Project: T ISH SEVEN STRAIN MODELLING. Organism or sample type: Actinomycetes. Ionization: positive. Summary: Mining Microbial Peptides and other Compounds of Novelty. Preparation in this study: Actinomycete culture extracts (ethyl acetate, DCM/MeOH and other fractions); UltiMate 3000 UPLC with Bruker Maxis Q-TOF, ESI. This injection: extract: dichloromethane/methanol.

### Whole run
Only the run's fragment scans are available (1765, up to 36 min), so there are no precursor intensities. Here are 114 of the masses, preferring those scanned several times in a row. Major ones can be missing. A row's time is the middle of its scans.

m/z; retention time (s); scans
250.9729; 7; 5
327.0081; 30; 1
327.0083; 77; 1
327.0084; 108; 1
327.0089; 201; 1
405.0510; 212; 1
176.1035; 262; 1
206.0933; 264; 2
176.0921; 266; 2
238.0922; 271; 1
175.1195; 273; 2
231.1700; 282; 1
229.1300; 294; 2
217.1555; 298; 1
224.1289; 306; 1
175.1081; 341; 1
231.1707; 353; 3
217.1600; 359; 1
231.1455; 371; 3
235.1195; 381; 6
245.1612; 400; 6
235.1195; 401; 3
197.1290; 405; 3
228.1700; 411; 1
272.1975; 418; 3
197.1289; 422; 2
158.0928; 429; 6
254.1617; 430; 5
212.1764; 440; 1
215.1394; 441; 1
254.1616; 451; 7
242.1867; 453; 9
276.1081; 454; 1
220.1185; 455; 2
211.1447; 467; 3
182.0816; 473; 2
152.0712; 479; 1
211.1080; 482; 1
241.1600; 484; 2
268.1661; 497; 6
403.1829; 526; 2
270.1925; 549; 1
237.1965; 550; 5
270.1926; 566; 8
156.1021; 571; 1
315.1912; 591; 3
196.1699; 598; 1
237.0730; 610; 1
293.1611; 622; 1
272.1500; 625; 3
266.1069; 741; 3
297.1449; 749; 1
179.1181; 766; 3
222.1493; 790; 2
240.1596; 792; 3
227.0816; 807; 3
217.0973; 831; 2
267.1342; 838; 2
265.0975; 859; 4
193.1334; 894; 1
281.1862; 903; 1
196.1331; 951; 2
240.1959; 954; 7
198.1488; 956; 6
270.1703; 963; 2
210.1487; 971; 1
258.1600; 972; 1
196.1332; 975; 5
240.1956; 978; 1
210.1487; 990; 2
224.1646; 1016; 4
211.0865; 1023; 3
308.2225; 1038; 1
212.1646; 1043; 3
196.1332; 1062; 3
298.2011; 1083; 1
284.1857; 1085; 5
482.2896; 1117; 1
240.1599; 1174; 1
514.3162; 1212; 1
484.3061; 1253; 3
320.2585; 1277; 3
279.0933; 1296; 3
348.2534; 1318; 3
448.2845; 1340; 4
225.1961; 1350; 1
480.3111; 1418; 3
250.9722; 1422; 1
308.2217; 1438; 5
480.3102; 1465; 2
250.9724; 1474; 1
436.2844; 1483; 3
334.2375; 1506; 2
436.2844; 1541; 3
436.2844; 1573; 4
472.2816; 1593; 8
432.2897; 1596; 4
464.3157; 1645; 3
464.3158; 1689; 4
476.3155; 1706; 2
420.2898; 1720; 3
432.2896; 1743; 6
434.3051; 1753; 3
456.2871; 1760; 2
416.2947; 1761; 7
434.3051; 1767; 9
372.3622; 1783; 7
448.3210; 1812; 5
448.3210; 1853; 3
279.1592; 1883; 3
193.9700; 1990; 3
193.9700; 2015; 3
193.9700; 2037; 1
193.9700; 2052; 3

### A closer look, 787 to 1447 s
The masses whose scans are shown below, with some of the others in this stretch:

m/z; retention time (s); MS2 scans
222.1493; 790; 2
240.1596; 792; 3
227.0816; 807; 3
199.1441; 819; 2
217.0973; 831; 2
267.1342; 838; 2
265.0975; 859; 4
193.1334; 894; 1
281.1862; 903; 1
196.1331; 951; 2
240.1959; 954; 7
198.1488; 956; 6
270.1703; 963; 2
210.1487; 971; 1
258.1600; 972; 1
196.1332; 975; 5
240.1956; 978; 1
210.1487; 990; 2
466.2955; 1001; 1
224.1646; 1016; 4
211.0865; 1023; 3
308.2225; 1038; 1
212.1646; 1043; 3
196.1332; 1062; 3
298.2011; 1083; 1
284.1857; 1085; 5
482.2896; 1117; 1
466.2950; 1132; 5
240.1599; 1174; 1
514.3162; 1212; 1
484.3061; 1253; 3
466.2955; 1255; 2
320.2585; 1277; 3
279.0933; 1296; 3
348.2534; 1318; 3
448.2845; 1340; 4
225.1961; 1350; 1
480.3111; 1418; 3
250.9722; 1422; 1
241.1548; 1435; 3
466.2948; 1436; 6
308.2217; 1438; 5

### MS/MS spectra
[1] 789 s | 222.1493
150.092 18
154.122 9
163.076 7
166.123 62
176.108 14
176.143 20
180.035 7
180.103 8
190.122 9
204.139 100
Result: Ion formula C13H20NO2+; adduct and structure open.
Fragment ions: 150.092 C9H12NO+ | 154.122 C9H16NO+ | 166.123 C10H16NO+ | 176.108 C11H14NO+ | 176.143 C12H18N+ | 180.103 C10H14NO2+ | 190.122 C12H16NO+ | 204.139 C13H18NO+

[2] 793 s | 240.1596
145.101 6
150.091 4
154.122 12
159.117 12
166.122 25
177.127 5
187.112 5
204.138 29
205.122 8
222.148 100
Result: Ion C13H22NO3+, likely [M+H]+ of C13H21NO3; structure open.
Fragment ions: 145.101 C11H13+ | 150.091 C9H12NO+ | 154.122 C9H16NO+ | 159.117 C12H15+ | 166.122 C10H16NO+ | 177.127 C12H17O+ | 187.112 C13H15O+ | 204.138 C13H18NO+ | 205.122 C13H17O2+ | 222.148 C13H20NO2+

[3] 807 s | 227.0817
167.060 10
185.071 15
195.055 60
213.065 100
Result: Ion C13H11N2O2+, likely [M+H]+ of C13H10N2O2; structure open.
Fragment ions: 167.060 C11H7N2+ | 185.071 C11H9N2O+ | 195.055 C12H7N2O+ | 213.065 C12H9N2O2+

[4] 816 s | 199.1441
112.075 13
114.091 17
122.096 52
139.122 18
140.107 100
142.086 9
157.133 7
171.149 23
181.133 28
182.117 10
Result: Ion formula C10H19N2O2+; adduct and structure open.
Fragment ions: 112.075 C6H10NO+ | 114.091 C6H12NO+ | 122.096 C8H12N+ | 139.122 C8H15N2+ | 142.086 C7H12NO2+ | 157.133 C8H17N2O+ | 171.149 C9H19N2O+ | 181.133 C10H17N2O+ | 182.117 C10H16NO2+

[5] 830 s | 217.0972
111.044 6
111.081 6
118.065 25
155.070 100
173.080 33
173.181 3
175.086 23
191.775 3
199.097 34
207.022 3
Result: Tentative composition C12H13N2O2+. Some main peaks are unassigned, so the spectrum may be mixed.

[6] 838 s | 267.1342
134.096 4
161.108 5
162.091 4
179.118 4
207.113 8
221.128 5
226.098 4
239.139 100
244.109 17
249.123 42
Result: Ion C13H19N2O4+, likely [M+H]+ of C13H18N2O4; structure open.
Fragment ions: 134.096 C9H12N+ | 161.108 C10H13N2+ | 207.113 C11H15N2O2+ | 221.128 C12H17N2O2+ | 239.139 C12H19N2O3+ | 249.123 C13H17N2O3+

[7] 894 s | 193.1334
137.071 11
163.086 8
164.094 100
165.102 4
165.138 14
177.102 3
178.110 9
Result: Ion C11H17N2O+, likely [M+H]+ of C11H16N2O; structure open. Class: Pyrrolopyrazines.
Fragment ions: 137.071 C7H9N2O+ | 163.086 C9H11N2O+ | 165.102 C9H13N2O+ | 165.138 C10H17N2+
Chance of each structure for C11H16N2O [M+H]+: Le-pyrrolopyrazine C, CCC(C)c1ncc2n(c1=O)CCC2: 0.36 | something else: 0.64

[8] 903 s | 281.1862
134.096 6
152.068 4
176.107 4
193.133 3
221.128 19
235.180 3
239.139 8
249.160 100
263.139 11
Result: Ion formula C15H25N2O3+; adduct and structure open.
Fragment ions: 134.096 C9H12N+ | 176.107 C11H14NO+ | 221.128 C12H17N2O2+ | 239.139 C12H19N2O3+ | 249.160 C14H21N2O2+

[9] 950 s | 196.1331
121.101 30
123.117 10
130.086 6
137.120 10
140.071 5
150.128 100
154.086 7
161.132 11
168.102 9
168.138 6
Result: Ion formula C11H18NO2+; adduct and structure open.
Fragment ions: 121.101 C9H13+ | 123.117 C9H15+ | 130.086 C6H12NO2+ | 140.071 C7H10NO2+ | 150.128 C10H16N+ | 154.086 C8H12NO2+ | 168.102 C9H14NO2+ | 168.138 C10H18NO+

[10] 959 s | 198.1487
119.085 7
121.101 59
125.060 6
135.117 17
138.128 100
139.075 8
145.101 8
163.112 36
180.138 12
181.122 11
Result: Ion formula C11H20NO2+; adduct and structure open.
Fragment ions: 119.085 C9H11+ | 121.101 C9H13+ | 125.060 C7H9O2+ | 135.117 C10H15+ | 138.128 C9H16N+ | 139.075 C8H11O2+ | 145.101 C11H13+ | 163.112 C11H15O+ | 180.138 C11H18NO+ | 181.122 C11H17O2+

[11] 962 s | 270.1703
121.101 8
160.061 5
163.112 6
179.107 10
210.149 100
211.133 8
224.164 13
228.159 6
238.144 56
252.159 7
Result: Ion C14H24NO4+, likely [M+H]+ of C14H23NO4; structure open.
Fragment ions: 121.101 C9H13+ | 160.061 C6H10NO4+ | 163.112 C11H15O+ | 179.107 C11H15O2+ | 210.149 C12H20NO2+ | 211.133 C12H19O3+ | 224.164 C13H22NO2+ | 228.159 C12H22NO3+ | 238.144 C13H20NO3+ | 252.159 C14H22NO3+

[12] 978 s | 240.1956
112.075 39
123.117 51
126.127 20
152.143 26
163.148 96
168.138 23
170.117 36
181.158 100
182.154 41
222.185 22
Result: Ion formula C14H26NO2+; adduct and structure open.
Fragment ions: 112.075 C6H10NO+ | 123.117 C9H15+ | 126.127 C8H16N+ | 152.143 C10H18N+ | 163.148 C12H19+ | 168.138 C10H18NO+ | 170.117 C9H16NO2+ | 181.158 C12H21O+ | 182.154 C11H20NO+ | 222.185 C14H24NO+

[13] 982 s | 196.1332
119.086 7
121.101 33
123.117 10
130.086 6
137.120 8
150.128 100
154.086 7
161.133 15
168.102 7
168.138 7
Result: Ion formula C11H18NO2+; adduct and structure open.
Fragment ions: 119.086 C9H11+ | 121.101 C9H13+ | 123.117 C9H15+ | 130.086 C6H12NO2+ | 150.128 C10H16N+ | 154.086 C8H12NO2+ | 168.102 C9H14NO2+ | 168.138 C10H18NO+

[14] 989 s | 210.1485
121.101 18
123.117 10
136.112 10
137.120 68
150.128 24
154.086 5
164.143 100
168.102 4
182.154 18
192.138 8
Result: Ion C12H20NO2+, likely [M+H]+ of C12H19NO2; structure open. Class: Carboxylic acids and derivatives.
Fragment ions: 121.101 C9H13+ | 123.117 C9H15+ | 136.112 C9H14N+ | 150.128 C10H16N+ | 154.086 C8H12NO2+ | 164.143 C11H18N+ | 182.154 C11H20NO+ | 192.138 C12H18NO+

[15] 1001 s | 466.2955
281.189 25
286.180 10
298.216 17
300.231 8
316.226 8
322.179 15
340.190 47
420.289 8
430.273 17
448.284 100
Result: Ion formula C29H40NO4+; adduct and structure open.
Fragment ions: 281.189 C20H25O+ | 286.180 C18H24NO2+ | 298.216 C20H28NO+ | 300.231 C20H30NO+ | 316.226 C20H30NO2+ | 322.179 C21H24NO2+ | 340.190 C21H26NO3+ | 420.289 C28H38NO2+ | 430.273 C29H36NO2+ | 448.284 C29H38NO3+

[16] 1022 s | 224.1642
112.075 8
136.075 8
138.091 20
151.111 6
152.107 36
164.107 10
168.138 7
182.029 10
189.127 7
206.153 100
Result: Ion C13H22NO2+, likely [M+H]+ of C13H21NO2; structure open.
Fragment ions: 112.075 C6H10NO+ | 136.075 C8H10NO+ | 138.091 C8H12NO+ | 151.111 C10H15O+ | 152.107 C9H14NO+ | 164.107 C10H14NO+ | 168.138 C10H18NO+ | 189.127 C13H17O+ | 206.153 C13H20NO+

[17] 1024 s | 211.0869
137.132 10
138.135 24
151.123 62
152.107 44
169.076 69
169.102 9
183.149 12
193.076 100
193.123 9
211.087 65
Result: Ion C13H11N2O+, likely [M+H]+ of C13H10N2O; structure open.
Fragment ions: 169.076 C11H9N2+ | 193.076 C13H9N2+ | 211.087 C13H11N2O+ precursor
Chance of each structure for C13H10N2O [M+H]+: 1-acetyl beta carboline, CC(=O)c1nccc2c1[nH]c1ccccc12: 0.43 | something else: 0.57

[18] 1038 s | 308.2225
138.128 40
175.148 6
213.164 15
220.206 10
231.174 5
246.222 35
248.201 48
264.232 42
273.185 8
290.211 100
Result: Ion formula C18H30NO3+; adduct and structure open.
Fragment ions: 138.128 C9H16N+ | 175.148 C13H19+ | 213.164 C16H21+ | 220.206 C15H26N+ | 231.174 C16H23O+ | 246.222 C17H28N+ | 248.201 C16H26NO+ | 264.232 C17H30NO+ | 273.185 C18H25O2+ | 290.211 C18H28NO2+

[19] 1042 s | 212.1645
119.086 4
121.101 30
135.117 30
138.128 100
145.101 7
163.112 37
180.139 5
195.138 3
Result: Ion formula C12H22NO2+; adduct and structure open.
Fragment ions: 119.086 C9H11+ | 121.101 C9H13+ | 135.117 C10H15+ | 138.128 C9H16N+ | 145.101 C11H13+ | 163.112 C11H15O+ | 180.139 C11H18NO+

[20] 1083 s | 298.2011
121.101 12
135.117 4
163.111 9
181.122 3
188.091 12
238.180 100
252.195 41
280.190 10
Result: Ion C16H28NO4+, likely [M+H]+ of C16H27NO4; structure open. Class: Carboxylic acids and derivatives.
Fragment ions: 121.101 C9H13+ | 163.111 C11H15O+ | 188.091 C8H14NO4+ | 238.180 C14H24NO2+ | 252.195 C15H26NO2+ | 280.190 C16H26NO3+
Chance of each structure for C16H27NO4 [M+H]+: CCCC=CC=CCC(CC(=O)O)NC(C(=O)O)C(C)C (in silico): 0.11 | something else: 0.89

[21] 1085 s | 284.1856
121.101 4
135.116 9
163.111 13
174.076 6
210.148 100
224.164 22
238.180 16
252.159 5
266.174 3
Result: Ion formula C15H26NO4+; adduct and structure open.
Fragment ions: 135.116 C10H15+ | 163.111 C11H15O+ | 174.076 C7H12NO4+ | 210.148 C12H20NO2+ | 224.164 C13H22NO2+ | 238.180 C14H24NO2+ | 252.159 C14H22NO3+

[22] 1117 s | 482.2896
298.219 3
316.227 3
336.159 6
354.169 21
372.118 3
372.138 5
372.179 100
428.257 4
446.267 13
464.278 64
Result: Ion formula C29H40NO5+; adduct and structure open.
Fragment ions: 336.159 C21H22NO3+ | 354.169 C21H24NO4+ | 372.179 C21H26NO5+ | 446.267 C29H36NO3+ | 464.278 C29H38NO4+

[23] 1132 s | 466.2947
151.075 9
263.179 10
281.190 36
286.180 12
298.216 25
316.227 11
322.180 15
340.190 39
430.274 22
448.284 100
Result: Ion formula C29H40NO4+; adduct and structure open.
Fragment ions: 151.075 C9H11O2+ | 263.179 C20H23+ | 281.190 C20H25O+ | 286.180 C18H24NO2+ | 298.216 C20H28NO+ | 316.227 C20H30NO2+ | 322.180 C21H24NO2+ | 340.190 C21H26NO3+ | 430.274 C29H36NO2+ | 448.284 C29H38NO3+

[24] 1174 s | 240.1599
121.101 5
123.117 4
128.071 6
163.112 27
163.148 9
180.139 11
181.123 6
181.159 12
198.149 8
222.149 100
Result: Ion C13H22NO3+, likely [M+H]+ of C13H21NO3; structure open.
Fragment ions: 121.101 C9H13+ | 123.117 C9H15+ | 128.071 C6H10NO2+ | 163.112 C11H15O+ | 163.148 C12H19+ | 180.139 C11H18NO+ | 181.123 C11H17O2+ | 181.159 C12H21O+ | 198.149 C11H20NO2+ | 222.149 C13H20NO2+
Chance of each structure for C13H21NO3 [M+H]+: 3-acetamidoundeca-5,7-dienoic acid, CCCC=CC=CCC(CC(=O)O)NC(C)=O: 0.40 | 10-acetamidobicyclo[6.2.0]decane-9-carboxylic acid, CC(=O)NC1C2CCCCCCC2C1C(=O)O: 0.05 | something else: 0.55

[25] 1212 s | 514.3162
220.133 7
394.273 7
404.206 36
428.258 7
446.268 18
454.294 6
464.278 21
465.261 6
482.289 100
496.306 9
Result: Ion formula C30H44NO6+; adduct and structure open.
Fragment ions: 220.133 C13H18NO2+ | 394.273 C26H36NO2+ | 404.206 C22H30NO6+ | 428.258 C29H34NO2+ | 446.268 C29H36NO3+ | 454.294 C28H40NO4+ | 464.278 C29H38NO4+ | 465.261 C29H37O5+ | 482.289 C29H40NO5+ | 496.306 C30H42NO5+

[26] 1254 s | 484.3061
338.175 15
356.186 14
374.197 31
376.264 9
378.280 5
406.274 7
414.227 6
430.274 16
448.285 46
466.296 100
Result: Ion C29H42NO5+, likely [M+H]+ of C29H41NO5; structure open.
Fragment ions: 338.175 C21H24NO3+ | 356.186 C21H26NO4+ | 374.197 C21H28NO5+ | 376.264 C26H34NO+ | 378.280 C26H36NO+ | 406.274 C27H36NO2+ | 414.227 C24H32NO5+ | 430.274 C29H36NO2+ | 448.285 C29H38NO3+ | 466.296 C29H40NO4+

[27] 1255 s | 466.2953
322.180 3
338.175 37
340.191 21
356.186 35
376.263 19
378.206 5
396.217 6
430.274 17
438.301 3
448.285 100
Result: Ion C29H40NO4+, likely [M+H]+ of C29H39NO4; structure open.
Fragment ions: 338.175 C21H24NO3+ | 340.191 C21H26NO3+ | 356.186 C21H26NO4+ | 376.263 C26H34NO+ | 378.206 C24H28NO3+ | 396.217 C24H30NO4+ | 430.274 C29H36NO2+ | 448.285 C29H38NO3+
Chance of each structure for C29H39NO4 [M+H]+: Heronamide A, CCCC=CC=CCC1CC(O)C2C3C(C)=CC4C=CC(O)C(O)C4C(C)=CC=CC3C(=O)N12: 0.17 | Nivelactam B, CCCC=CC=CCC1CC(O)C(O)C2C(C)=CC3C=CC4OC4C3C(C)=CC=CC2C(=O)N1: 0.05 | something else: 0.78

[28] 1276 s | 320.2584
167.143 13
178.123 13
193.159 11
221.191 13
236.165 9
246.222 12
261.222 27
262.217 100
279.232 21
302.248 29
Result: Ion C20H34NO2+, likely [M+H]+ of C20H33NO2; structure open.
Fragment ions: 167.143 C11H19O+ | 178.123 C11H16NO+ | 193.159 C13H21O+ | 221.191 C15H25O+ | 236.165 C14H22NO2+ | 246.222 C17H28N+ | 261.222 C18H29O+ | 262.217 C17H28NO+ | 279.232 C18H31O2+ | 302.248 C20H32NO+

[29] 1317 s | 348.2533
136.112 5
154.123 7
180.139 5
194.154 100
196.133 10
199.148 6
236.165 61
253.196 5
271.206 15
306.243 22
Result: Ion formula C21H34NO3+; adduct and structure open.
Fragment ions: 136.112 C9H14N+ | 154.123 C9H16NO+ | 180.139 C11H18NO+ | 194.154 C12H20NO+ | 196.133 C11H18NO2+ | 199.148 C15H19+ | 236.165 C14H22NO2+ | 253.196 C19H25+ | 271.206 C19H27O+ | 306.243 C19H32NO2+

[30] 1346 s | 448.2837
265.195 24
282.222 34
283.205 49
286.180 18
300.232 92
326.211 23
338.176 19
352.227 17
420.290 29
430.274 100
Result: Ion formula C29H38NO3+; adduct and structure open.
Fragment ions: 265.195 C20H25+ | 282.222 C20H28N+ | 283.205 C20H27O+ | 286.180 C18H24NO2+ | 300.232 C20H30NO+ | 326.211 C21H28NO2+ | 338.176 C21H24NO3+ | 352.227 C23H30NO2+ | 420.290 C28H38NO2+ | 430.274 C29H36NO2+

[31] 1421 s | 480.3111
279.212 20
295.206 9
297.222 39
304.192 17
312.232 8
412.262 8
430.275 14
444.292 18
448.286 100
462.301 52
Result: Tentative composition C30H42NO4+.
Fragment ions: 279.212 C21H27+ | 295.206 C21H27O+ | 297.222 C21H29O+ | 304.192 C18H26NO3+ | 312.232 C21H30NO+ | 412.262 C29H34NO+ | 430.275 C29H36NO2+ | 444.292 C30H38NO2+ | 448.286 C29H38NO3+ | 462.301 C30H40NO3+

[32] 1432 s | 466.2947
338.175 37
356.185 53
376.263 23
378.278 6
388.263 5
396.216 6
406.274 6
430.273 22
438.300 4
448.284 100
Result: Ion formula C29H40NO4+; adduct and structure open.
Fragment ions: 338.175 C21H24NO3+ | 356.185 C21H26NO4+ | 376.263 C26H34NO+ | 378.278 C26H36NO+ | 388.263 C27H34NO+ | 396.216 C24H30NO4+ | 406.274 C27H36NO2+ | 430.273 C29H36NO2+ | 448.284 C29H38NO3+

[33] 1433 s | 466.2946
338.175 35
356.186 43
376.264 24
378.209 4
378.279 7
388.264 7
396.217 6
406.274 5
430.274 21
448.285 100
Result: Ion formula C29H40NO4+; adduct and structure open.
Fragment ions: 338.175 C21H24NO3+ | 356.186 C21H26NO4+ | 376.264 C26H34NO+ | 378.279 C26H36NO+ | 388.264 C27H34NO+ | 396.217 C24H30NO4+ | 406.274 C27H36NO2+ | 430.274 C29H36NO2+ | 448.285 C29H38NO3+

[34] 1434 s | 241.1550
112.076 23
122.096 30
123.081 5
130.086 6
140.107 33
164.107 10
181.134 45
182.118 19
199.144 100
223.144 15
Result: Ion formula C12H21N2O3+; adduct and structure open.
Fragment ions: 112.076 C6H10NO+ | 122.096 C8H12N+ | 123.081 C8H11O+ | 130.086 C6H12NO2+ | 164.107 C10H14NO+ | 181.134 C10H17N2O+ | 182.118 C10H16NO2+ | 199.144 C10H19N2O2+ | 223.144 C12H19N2O2+

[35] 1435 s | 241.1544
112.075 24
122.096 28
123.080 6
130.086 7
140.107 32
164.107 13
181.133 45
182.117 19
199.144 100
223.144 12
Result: Ion C12H21N2O3+, likely [M+H]+ of C12H20N2O3; structure open.
Fragment ions: 112.075 C6H10NO+ | 122.096 C8H12N+ | 123.080 C8H11O+ | 130.086 C6H12NO2+ | 164.107 C10H14NO+ | 181.133 C10H17N2O+ | 182.117 C10H16NO2+ | 199.144 C10H19N2O2+ | 223.144 C12H19N2O2+

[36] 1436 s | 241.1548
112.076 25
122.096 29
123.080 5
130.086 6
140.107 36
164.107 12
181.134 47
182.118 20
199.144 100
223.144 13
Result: Ion C12H21N2O3+, likely [M+H]+ of C12H20N2O3; structure open.
Fragment ions: 112.076 C6H10NO+ | 122.096 C8H12N+ | 123.080 C8H11O+ | 130.086 C6H12NO2+ | 164.107 C10H14NO+ | 181.134 C10H17N2O+ | 182.118 C10H16NO2+ | 199.144 C10H19N2O2+ | 223.144 C12H19N2O2+

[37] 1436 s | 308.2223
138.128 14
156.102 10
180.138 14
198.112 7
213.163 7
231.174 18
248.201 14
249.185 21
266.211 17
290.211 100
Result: Ion C18H30NO3+, likely [M+H]+ of C18H29NO3; structure open.
Fragment ions: 138.128 C9H16N+ | 156.102 C8H14NO2+ | 180.138 C11H18NO+ | 198.112 C10H16NO3+ | 213.163 C16H21+ | 231.174 C16H23O+ | 248.201 C16H26NO+ | 249.185 C16H25O2+ | 266.211 C16H28NO2+ | 290.211 C18H28NO2+

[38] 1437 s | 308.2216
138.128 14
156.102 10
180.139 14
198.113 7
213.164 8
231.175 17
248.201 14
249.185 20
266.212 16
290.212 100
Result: Ion C18H30NO3+, likely [M+H]+ of C18H29NO3; structure open.
Fragment ions: 138.128 C9H16N+ | 156.102 C8H14NO2+ | 180.139 C11H18NO+ | 198.113 C10H16NO3+ | 213.164 C16H21+ | 231.175 C16H23O+ | 248.201 C16H26NO+ | 249.185 C16H25O2+ | 266.212 C16H28NO2+ | 290.212 C18H28NO2+

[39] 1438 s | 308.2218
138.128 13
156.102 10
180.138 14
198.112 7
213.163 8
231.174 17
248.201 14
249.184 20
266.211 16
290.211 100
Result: Ion C18H30NO3+, likely [M+H]+ of C18H29NO3; structure open.
Fragment ions: 138.128 C9H16N+ | 156.102 C8H14NO2+ | 180.138 C11H18NO+ | 198.112 C10H16NO3+ | 213.163 C16H21+ | 231.174 C16H23O+ | 248.201 C16H26NO+ | 249.184 C16H25O2+ | 266.211 C16H28NO2+ | 290.211 C18H28NO2+

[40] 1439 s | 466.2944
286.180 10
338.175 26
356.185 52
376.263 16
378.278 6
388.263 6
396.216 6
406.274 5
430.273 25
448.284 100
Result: Ion formula C29H40NO4+; adduct and structure open.
Fragment ions: 286.180 C18H24NO2+ | 338.175 C21H24NO3+ | 356.185 C21H26NO4+ | 376.263 C26H34NO+ | 378.278 C26H36NO+ | 388.263 C27H34NO+ | 396.216 C24H30NO4+ | 406.274 C27H36NO2+ | 430.273 C29H36NO2+ | 448.284 C29H38NO3+

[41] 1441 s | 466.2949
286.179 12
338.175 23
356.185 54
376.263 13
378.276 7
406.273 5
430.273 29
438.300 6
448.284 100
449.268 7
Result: Ion formula C29H40NO4+; adduct and structure open.
Fragment ions: 286.179 C18H24NO2+ | 338.175 C21H24NO3+ | 356.185 C21H26NO4+ | 376.263 C26H34NO+ | 378.276 C26H36NO+ | 406.273 C27H36NO2+ | 430.273 C29H36NO2+ | 438.300 C28H40NO3+ | 448.284 C29H38NO3+ | 449.268 C29H37O4+

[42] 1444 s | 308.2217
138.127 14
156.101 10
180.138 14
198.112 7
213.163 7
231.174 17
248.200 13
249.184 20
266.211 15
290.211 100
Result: Ion C18H30NO3+, likely [M+H]+ of C18H29NO3; structure open.
Fragment ions: 138.127 C9H16N+ | 156.101 C8H14NO2+ | 180.138 C11H18NO+ | 198.112 C10H16NO3+ | 213.163 C16H21+ | 231.174 C16H23O+ | 248.200 C16H26NO+ | 249.184 C16H25O2+ | 266.211 C16H28NO2+ | 290.211 C18H28NO2+

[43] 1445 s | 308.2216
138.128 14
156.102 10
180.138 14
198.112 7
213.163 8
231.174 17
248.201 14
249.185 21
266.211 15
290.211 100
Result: Ion C18H30NO3+, likely [M+H]+ of C18H29NO3; structure open.
Fragment ions: 138.128 C9H16N+ | 156.102 C8H14NO2+ | 180.138 C11H18NO+ | 198.112 C10H16NO3+ | 213.163 C16H21+ | 231.174 C16H23O+ | 248.201 C16H26NO+ | 249.185 C16H25O2+ | 266.211 C16H28NO2+ | 290.211 C18H28NO2+

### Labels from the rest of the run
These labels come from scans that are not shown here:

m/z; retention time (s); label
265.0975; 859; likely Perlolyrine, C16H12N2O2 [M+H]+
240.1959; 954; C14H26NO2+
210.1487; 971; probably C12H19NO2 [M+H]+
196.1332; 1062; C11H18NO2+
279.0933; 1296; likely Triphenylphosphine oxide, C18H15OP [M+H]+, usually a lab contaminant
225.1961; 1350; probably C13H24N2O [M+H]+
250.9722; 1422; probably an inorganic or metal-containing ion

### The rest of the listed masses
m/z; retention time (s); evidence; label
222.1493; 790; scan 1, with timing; probably [M+H-H2O]+ of the molecule that gives 240.1596 (C13H21NO3)
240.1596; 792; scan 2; probably C13H21NO3 [M+H]+
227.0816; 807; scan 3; probably C13H10N2O2 [M+H]+
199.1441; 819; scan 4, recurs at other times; C10H19N2O2+ (perhaps background, or a peak's tail)
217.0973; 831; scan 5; tentatively C12H13N2O2+ (the spectrum may be mixed)
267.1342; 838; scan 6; probably C13H18N2O4 [M+H]+
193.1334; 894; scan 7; probably C11H16N2O [M+H]+
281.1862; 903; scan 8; C15H25N2O3+
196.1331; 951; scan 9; C11H18NO2+
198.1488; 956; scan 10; C11H20NO2+
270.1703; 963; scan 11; probably C14H23NO4 [M+H]+
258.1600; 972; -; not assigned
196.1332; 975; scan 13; C11H18NO2+
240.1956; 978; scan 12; C14H26NO2+
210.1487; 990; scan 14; probably C12H19NO2 [M+H]+
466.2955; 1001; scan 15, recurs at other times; C29H40NO4+ (perhaps background, or a peak's tail)
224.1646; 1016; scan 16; probably C13H21NO2 [M+H]+
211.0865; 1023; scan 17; probably C13H10N2O [M+H]+
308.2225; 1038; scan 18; C18H30NO3+
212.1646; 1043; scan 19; C12H22NO2+
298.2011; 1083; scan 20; probably C16H27NO4 [M+H]+
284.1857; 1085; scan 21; C15H26NO4+
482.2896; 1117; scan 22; C29H40NO5+
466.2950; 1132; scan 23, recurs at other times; C29H40NO4+ (perhaps background, or a peak's tail)
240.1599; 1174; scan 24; probably C13H21NO3 [M+H]+
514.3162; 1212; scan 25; C30H44NO6+
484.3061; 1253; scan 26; probably C29H41NO5 [M+H]+
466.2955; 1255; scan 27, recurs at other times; probably C29H39NO4 [M+H]+ (perhaps background, or a peak's tail)
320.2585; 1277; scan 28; probably C20H33NO2 [M+H]+
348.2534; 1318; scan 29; C21H34NO3+
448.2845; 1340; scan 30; C29H38NO3+
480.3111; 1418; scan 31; tentatively C30H42NO4+
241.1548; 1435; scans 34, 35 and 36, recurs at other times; probably C12H20N2O3 [M+H]+ (perhaps background, or a peak's tail)
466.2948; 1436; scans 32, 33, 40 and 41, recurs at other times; C29H40NO4+ (perhaps background, or a peak's tail)
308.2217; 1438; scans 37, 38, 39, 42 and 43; probably C18H29NO3 [M+H]+

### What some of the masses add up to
- At 792 s, 2 masses probably come from one molecule, C13H21NO3: 240.1596 [M+H]+ and 222.1493 [M+H-H2O]+.